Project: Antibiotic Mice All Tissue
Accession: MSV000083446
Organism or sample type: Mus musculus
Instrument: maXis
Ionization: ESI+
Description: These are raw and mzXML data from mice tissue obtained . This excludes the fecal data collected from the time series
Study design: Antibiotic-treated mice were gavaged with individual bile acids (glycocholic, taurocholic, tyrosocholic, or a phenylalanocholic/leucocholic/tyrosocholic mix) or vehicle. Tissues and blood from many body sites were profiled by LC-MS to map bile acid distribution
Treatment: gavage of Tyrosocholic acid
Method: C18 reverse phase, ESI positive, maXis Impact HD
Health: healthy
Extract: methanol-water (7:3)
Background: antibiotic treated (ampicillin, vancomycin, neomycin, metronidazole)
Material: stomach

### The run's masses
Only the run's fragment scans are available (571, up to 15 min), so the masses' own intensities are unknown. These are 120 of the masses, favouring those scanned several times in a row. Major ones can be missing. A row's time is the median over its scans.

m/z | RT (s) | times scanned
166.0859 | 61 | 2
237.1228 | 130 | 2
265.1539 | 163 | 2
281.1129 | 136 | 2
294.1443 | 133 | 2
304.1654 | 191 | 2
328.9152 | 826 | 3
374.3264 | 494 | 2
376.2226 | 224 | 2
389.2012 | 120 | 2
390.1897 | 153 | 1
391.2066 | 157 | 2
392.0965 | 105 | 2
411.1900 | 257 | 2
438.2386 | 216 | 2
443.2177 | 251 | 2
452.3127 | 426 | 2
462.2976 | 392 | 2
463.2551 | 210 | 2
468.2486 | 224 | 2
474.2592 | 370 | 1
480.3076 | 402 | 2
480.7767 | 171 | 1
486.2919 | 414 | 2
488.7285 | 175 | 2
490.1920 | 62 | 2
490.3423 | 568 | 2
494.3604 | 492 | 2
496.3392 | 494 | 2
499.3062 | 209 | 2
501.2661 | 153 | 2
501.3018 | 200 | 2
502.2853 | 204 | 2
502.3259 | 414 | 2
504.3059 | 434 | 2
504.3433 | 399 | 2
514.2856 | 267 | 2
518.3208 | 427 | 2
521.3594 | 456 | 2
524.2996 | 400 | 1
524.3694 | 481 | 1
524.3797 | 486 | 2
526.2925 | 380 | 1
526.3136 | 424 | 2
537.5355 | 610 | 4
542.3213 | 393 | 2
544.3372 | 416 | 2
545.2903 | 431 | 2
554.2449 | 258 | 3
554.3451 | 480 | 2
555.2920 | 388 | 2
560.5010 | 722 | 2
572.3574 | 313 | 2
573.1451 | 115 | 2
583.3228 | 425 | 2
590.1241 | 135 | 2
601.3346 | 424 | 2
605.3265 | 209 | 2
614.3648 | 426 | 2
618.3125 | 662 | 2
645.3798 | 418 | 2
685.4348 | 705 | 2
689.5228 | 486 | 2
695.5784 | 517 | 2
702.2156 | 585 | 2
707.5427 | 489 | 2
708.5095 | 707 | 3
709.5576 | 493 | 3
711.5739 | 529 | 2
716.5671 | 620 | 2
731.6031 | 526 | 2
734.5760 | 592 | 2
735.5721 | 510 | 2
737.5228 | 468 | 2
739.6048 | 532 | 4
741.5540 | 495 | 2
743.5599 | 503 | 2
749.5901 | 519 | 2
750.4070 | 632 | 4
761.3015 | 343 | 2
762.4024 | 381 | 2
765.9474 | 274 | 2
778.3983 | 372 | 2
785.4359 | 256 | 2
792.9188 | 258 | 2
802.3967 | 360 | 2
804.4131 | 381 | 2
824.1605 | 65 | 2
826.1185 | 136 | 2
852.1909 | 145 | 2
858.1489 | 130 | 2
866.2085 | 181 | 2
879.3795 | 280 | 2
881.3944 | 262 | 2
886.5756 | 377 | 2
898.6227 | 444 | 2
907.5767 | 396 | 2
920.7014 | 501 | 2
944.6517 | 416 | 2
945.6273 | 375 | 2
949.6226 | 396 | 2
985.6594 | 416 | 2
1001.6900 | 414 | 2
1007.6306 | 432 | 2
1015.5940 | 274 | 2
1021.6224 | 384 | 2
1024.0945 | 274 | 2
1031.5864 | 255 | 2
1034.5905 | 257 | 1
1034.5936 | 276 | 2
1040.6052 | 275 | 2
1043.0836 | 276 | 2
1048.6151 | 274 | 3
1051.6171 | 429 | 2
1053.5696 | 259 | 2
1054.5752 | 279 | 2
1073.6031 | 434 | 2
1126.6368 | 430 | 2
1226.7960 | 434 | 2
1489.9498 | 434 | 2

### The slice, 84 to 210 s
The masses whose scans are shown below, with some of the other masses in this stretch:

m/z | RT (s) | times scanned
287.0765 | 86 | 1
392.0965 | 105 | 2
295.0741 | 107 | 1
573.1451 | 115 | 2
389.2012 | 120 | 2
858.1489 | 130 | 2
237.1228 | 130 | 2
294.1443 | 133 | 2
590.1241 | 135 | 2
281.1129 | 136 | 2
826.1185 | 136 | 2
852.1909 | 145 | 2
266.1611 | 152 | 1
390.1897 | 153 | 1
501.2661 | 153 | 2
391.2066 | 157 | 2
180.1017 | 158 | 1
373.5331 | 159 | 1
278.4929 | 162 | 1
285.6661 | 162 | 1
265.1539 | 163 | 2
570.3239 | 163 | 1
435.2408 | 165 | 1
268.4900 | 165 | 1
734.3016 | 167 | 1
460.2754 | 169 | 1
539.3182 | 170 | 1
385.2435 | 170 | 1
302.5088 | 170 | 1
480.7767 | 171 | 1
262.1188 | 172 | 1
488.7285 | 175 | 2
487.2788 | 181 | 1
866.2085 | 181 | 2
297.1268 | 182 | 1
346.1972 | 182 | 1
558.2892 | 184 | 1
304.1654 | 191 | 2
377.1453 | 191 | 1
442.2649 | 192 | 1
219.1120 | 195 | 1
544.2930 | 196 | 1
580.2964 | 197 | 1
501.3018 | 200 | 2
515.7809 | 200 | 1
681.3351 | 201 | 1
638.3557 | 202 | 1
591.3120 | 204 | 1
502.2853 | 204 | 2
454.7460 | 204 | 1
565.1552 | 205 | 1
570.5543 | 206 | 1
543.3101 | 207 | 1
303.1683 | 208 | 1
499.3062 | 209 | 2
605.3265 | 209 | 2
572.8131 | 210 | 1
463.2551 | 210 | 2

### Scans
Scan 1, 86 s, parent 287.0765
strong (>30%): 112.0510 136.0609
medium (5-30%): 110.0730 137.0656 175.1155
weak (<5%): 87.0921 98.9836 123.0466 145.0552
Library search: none. Candidate ion formulas, none certain: C13H11N4O4+, score 0.28.

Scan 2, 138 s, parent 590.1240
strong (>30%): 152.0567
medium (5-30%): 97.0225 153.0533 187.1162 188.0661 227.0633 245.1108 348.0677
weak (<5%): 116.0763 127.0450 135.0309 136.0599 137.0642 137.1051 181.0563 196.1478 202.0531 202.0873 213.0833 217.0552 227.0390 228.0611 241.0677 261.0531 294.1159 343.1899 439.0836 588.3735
Tentatively Nc1nc2c(ncn2C2OC(CO)C(OP(=O)(O)OCC3OC(n4ccc(=O)[nH]c4=O)C(O)C3O)C2O)c(=O)[nH]1 or a related isomer (C19H24N7O13P, [M+H]+). Confidence 0.50. Class: Purine nucleotides.
Possible structures for C19H24N7O13P [M+H]+ (probability): Nc1nc2c(ncn2C2OC(CO)C(OP(=O)(O)OCC3OC(n4ccc(=O)[nH]c4=O)C(O)C3O)C2O)c(=O)[nH]1, p=0.23; N=c1nc(O)c2ncn(C3OC(COP(=O)(O)OC4C(O)C(CO)OC4n4ccc(O)nc4=O)C(O)C3O)c2[nH]1, p=0.15; Nc1nc2c(ncn2C2OC(COP(=O)(O)OC3C(CO)OC(n4ccc(=O)[nH]c4=O)C3O)C(O)C2O)c(=O)[nH]1, p=0.11; Nc1nc2c(ncn2C2OC(CO)C(OP(=O)(O)OC3C(O)C(CO)OC3n3ccc(=O)[nH]c3=O)C2O)c(=O)[nH]1, p=0.04; Nc1nc2c(ncn2C2OC(CO)C(OP(=O)(O)OC3C(CO)OC(n4ccc(=O)[nH]c4=O)C3O)C2O)c(=O)[nH]1, p=0.04; none of these, p=0.43
Assigned peaks: 152.0567 C5H6N5O+; 188.0661 C6H10N3O4+

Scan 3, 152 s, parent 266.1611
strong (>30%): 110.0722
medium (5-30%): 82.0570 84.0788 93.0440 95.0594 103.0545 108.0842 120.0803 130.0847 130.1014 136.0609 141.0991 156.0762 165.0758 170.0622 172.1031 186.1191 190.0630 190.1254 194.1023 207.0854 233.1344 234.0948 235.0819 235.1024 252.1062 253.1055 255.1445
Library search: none. Candidate ion formulas, none certain: C12H20N5O2+, score 0.09. Fragments with one fitting formula: 120.0803 C8H10N+, 103.0545 C8H7+, 95.0594 C5H7N2+, 93.0440 C5H5N2+.

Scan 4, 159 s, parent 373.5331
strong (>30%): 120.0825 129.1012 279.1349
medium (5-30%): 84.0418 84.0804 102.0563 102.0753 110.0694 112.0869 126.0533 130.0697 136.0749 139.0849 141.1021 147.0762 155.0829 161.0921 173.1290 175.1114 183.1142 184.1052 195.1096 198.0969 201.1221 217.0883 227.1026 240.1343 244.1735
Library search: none. No confident formula. Fragments with one fitting formula: 141.1021 C7H13N2O+, 84.0804 C5H10N+.

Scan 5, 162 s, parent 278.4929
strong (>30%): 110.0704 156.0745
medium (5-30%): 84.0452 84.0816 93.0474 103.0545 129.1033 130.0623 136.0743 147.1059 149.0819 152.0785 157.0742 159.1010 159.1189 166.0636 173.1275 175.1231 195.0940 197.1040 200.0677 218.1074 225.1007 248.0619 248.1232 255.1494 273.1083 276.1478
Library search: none. No confident formula.

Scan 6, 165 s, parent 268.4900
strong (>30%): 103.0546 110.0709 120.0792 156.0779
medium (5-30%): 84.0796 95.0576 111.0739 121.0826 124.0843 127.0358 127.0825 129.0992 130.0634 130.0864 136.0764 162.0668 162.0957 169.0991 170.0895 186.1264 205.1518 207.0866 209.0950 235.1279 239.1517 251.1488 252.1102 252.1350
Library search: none. No confident formula.

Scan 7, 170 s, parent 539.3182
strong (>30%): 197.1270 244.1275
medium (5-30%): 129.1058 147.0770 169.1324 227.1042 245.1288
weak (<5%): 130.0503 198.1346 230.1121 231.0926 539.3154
Tentatively CC(C)C(N)C(=O)N1CCCC1C(=O)NC(C(=O)N1CCCC1C(=O)NC(CCC(N)=O)C(=O)O)C(C)C or a related isomer (C25H42N6O7, [M+H]+). Confidence 0.58.
Assigned peaks: 169.1324 C9H17N2O+; 197.1270 C10H17N2O2+; 227.1042 C11H11N6+; 244.1275 C10H18N3O4+; 539.3154 C25H43N6O7+ precursor

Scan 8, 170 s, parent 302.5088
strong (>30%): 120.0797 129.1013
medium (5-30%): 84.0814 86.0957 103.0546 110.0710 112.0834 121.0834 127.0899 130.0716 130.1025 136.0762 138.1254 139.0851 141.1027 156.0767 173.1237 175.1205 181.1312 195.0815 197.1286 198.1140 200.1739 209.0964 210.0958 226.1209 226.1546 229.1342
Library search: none. No confident formula. Fragments with one fitting formula: 86.0957 C5H12N+, 84.0814 C5H10N+.

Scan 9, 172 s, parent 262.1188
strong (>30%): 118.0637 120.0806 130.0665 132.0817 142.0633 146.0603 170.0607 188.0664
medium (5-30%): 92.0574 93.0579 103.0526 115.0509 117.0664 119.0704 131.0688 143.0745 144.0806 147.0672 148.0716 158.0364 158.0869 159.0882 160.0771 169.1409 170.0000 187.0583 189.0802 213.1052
Composition C13H16N3O3+; not identified further. This scan alone may not settle the call.

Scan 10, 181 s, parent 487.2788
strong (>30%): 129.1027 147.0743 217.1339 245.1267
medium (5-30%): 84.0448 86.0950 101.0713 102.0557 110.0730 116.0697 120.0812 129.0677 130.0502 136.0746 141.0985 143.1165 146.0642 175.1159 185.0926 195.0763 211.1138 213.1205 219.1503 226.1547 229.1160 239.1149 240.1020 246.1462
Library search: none. No confident formula. Fragments with one fitting formula: 130.0502 C5H8NO3+, 129.1027 C6H13N2O+, 120.0812 C8H10N+, 116.0697 C5H10NO2+, 101.0713 C4H9N2O+, 84.0448 C4H6NO+.

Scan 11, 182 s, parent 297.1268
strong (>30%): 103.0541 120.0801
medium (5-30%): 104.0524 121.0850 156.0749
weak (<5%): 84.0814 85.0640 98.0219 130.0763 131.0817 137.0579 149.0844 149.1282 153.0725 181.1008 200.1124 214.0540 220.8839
Tentatively H-Phe-Met-OH, CSCCC(NC(=O)C(N)Cc1ccccc1)C(=O)O or a related isomer (C14H20N2O3S, [M+H]+). Confidence 0.64.
Assigned peaks: 103.0541 C8H7+; 104.0524 C4H10NS+; 120.0801 C8H10N+

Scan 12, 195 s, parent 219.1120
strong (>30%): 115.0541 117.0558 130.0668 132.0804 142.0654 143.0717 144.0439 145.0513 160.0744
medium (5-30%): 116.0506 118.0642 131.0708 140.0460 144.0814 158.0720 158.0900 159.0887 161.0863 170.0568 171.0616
Likely formula C12H14N2O2 ([M+H]+, ion C12H15N2O2+). Confidence 0.88.
Assigned peaks: 115.0541 C9H7+; 118.0642 C8H8N+; 132.0804 C9H10N+; 142.0654 C10H8N+; 143.0717 C10H9N+•; 144.0439 C9H6NO+; 145.0513 C9H7NO+•; 160.0744 C10H10NO+

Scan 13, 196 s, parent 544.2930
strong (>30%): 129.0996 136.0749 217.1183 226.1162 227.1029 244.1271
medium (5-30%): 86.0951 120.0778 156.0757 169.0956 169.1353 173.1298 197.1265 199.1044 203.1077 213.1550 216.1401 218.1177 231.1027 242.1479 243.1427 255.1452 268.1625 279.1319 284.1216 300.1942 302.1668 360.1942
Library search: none. No confident formula. Fragments with one fitting formula: 156.0757 C6H10N3O2+.

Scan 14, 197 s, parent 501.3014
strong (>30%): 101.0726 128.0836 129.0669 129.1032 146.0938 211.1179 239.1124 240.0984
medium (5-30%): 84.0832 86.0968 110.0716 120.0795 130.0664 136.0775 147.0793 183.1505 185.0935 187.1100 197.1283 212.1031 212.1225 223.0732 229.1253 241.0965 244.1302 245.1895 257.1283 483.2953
Likely formula C22H40N6O7 ([M+H]+, ion C22H41N6O7+). Confidence 0.87. Class: Polypeptides.
Assigned peaks: 86.0968 C5H12N+; 110.0716 C5H8N3+; 120.0795 C8H10N+; 147.0793 C10H11O+; 185.0935 C11H11N3+•; 187.1100 C11H13N3+•; 197.1283 C10H17N2O2+; 212.1031 C9H14N3O3+; 241.0965 C14H13N2O2+; 245.1895 C17H25O+; 257.1283 C15H17N2O2+

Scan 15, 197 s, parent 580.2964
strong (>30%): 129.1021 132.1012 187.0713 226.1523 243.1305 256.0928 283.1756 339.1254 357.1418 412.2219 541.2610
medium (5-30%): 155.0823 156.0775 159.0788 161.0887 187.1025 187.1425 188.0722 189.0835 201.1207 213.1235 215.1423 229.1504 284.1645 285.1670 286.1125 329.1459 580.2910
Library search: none. No confident formula. Fragments with one fitting formula: 129.1021 C6H13N2O+.

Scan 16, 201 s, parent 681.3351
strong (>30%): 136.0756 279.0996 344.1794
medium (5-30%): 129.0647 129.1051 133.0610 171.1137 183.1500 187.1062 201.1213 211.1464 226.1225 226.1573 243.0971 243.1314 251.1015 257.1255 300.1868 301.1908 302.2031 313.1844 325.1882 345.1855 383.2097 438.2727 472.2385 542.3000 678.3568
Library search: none. No confident formula. Fragments with one fitting formula: 136.0756 C8H10NO+, 129.0647 C5H9N2O2+.

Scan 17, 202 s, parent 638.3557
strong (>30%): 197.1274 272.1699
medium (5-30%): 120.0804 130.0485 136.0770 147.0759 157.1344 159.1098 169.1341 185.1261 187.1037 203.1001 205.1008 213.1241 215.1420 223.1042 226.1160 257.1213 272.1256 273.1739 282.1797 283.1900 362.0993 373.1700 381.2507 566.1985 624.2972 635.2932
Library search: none. No confident formula. Fragments with one fitting formula: 147.0759 C5H11N2O3+, 120.0804 C8H10N+.

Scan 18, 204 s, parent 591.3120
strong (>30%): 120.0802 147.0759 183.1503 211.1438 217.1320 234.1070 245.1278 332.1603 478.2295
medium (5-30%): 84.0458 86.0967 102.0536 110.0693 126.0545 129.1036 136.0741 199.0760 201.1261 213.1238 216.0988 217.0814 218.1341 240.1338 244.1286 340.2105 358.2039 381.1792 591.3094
Likely formula C28H42N6O8 ([M+H]+, ion C28H43N6O8+). Confidence 0.88. Class: Polypeptides.
Possible structures for C28H42N6O8 [M+H]+ (probability): CC(C)CC(N)C(=O)N1CCCC1C(=O)NC(Cc1ccccc1)C(=O)NC(CO)C(=O)NC(CCC(N)=O)C(=O)O (in silico), p=0.09; CCC(C)C(N)C(=O)N1CCCC1C(=O)NC(Cc1ccccc1)C(=O)NC(CO)C(=O)NC(CCC(N)=O)C(=O)O (in silico), p=0.05; none of these, p=0.86
Assigned peaks: 86.0967 C5H12N+; 120.0802 C8H10N+; 126.0545 C6H8NO2+; 136.0741 C6H8N4+•; 147.0759 C5H11N2O3+; 199.0760 C13H11O2+; 201.1261 C14H17O+; 211.1438 C11H19N2O2+; 213.1238 C10H17N2O3+; 217.1320 C13H17N2O+; 234.1070 C8H16N3O5+; 240.1338 C11H18N3O3+; 244.1286 C10H18N3O4+; 245.1278 C14H17N2O2+; 332.1603 C17H22N3O4+; 381.1792 C22H25N2O4+; 591.3094 C28H43N6O8+ precursor

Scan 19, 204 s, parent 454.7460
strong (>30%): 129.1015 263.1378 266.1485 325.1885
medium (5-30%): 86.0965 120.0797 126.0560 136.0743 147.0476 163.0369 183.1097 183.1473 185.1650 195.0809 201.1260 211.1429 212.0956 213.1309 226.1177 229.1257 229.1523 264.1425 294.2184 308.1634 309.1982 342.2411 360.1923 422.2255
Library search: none. No confident formula. Fragments with one fitting formula: 120.0797 C8H10N+, 86.0965 C5H12N+.

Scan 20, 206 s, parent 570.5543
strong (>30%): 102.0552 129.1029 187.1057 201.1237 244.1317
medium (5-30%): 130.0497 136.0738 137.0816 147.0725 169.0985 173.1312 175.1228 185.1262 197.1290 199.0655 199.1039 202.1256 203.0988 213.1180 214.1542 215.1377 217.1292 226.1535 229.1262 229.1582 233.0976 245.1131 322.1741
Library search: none. No confident formula. Fragments with one fitting formula: 173.1312 C13H17+, 130.0497 C5H8NO3+, 102.0552 C4H8NO2+.

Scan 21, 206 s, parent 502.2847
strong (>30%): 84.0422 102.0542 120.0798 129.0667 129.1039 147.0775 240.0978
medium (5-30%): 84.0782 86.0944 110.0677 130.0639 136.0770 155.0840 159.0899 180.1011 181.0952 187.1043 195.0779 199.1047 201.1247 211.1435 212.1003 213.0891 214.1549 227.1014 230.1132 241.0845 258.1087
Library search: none. No confident formula. Fragments with one fitting formula: 130.0639 C9H8N+, 120.0798 C8H10N+, 102.0542 C4H8NO2+.

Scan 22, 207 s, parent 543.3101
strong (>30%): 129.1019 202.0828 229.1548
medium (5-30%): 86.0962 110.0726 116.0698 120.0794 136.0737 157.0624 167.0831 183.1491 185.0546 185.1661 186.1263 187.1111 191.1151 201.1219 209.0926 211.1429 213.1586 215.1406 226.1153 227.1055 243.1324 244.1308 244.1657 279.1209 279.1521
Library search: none. No confident formula. Fragments with one fitting formula: 116.0698 C5H10NO2+, 86.0962 C5H12N+.

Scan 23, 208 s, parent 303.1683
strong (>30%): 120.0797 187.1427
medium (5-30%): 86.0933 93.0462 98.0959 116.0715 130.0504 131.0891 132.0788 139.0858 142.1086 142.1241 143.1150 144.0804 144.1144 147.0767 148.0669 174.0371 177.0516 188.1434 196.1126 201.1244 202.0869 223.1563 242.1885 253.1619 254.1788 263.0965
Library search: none. Candidate ion formulas, none certain: C17H23N2O3+, score 0.08. Fragments with one fitting formula: 144.0804 C10H10N+, 130.0504 C5H8NO3+, 120.0797 C8H10N+, 98.0959 C6H12N+.

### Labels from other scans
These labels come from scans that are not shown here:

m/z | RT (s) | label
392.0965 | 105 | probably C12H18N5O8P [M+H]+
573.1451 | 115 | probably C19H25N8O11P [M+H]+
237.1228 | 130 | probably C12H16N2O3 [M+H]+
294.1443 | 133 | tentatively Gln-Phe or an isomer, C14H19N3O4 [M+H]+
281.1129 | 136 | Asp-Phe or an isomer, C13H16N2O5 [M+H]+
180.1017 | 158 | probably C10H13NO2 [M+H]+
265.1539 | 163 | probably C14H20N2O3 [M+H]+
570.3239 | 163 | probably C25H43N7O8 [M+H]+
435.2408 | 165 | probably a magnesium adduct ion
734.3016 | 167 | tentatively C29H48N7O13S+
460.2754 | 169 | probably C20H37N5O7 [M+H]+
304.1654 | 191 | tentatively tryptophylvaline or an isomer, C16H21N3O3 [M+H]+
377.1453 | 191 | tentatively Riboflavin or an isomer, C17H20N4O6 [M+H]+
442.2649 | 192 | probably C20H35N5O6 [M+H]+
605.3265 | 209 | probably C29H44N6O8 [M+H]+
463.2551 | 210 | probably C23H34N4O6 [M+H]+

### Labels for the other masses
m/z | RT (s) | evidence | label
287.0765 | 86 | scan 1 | unknown
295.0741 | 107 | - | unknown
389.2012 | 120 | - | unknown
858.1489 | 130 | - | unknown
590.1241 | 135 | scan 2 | tentatively Nc1nc2c(ncn2C2OC(CO)C(OP(=O)(O)OCC3OC(n4ccc(=O)[nH]c4=O)C(O)C3O)C2O)c(=O)[nH]1 or an isomer, C19H24N7O13P [M+H]+
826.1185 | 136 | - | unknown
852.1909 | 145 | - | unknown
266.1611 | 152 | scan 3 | unknown
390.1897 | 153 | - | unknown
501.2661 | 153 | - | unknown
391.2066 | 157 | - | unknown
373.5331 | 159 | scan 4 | unknown
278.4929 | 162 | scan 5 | unknown
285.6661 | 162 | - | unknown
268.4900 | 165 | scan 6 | unknown
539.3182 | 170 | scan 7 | tentatively CC(C)C(N)C(=O)N1CCCC1C(=O)NC(C(=O)N1CCCC1C(=O)NC(CCC(N)=O)C(=O)O)C(C)C or an isomer, C25H42N6O7 [M+H]+
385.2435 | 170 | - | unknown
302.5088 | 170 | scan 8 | unknown
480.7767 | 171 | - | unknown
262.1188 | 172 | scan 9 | probably C13H16N3O3+
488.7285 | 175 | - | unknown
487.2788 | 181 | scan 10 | unknown
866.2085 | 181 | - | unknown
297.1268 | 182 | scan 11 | tentatively H-Phe-Met-OH or an isomer, C14H20N2O3S [M+H]+
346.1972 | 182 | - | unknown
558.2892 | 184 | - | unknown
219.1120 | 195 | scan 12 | probably C12H14N2O2 [M+H]+
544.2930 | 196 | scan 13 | unknown
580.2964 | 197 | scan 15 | unknown
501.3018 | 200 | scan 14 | probably C22H40N6O7 [M+H]+
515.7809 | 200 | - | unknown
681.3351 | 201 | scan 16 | unknown
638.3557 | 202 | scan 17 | unknown
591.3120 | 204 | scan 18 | probably C28H42N6O8 [M+H]+
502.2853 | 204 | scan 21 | unknown
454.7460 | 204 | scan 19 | unknown
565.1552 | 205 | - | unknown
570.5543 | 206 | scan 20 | unknown
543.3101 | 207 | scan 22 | unknown
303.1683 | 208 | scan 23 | unknown
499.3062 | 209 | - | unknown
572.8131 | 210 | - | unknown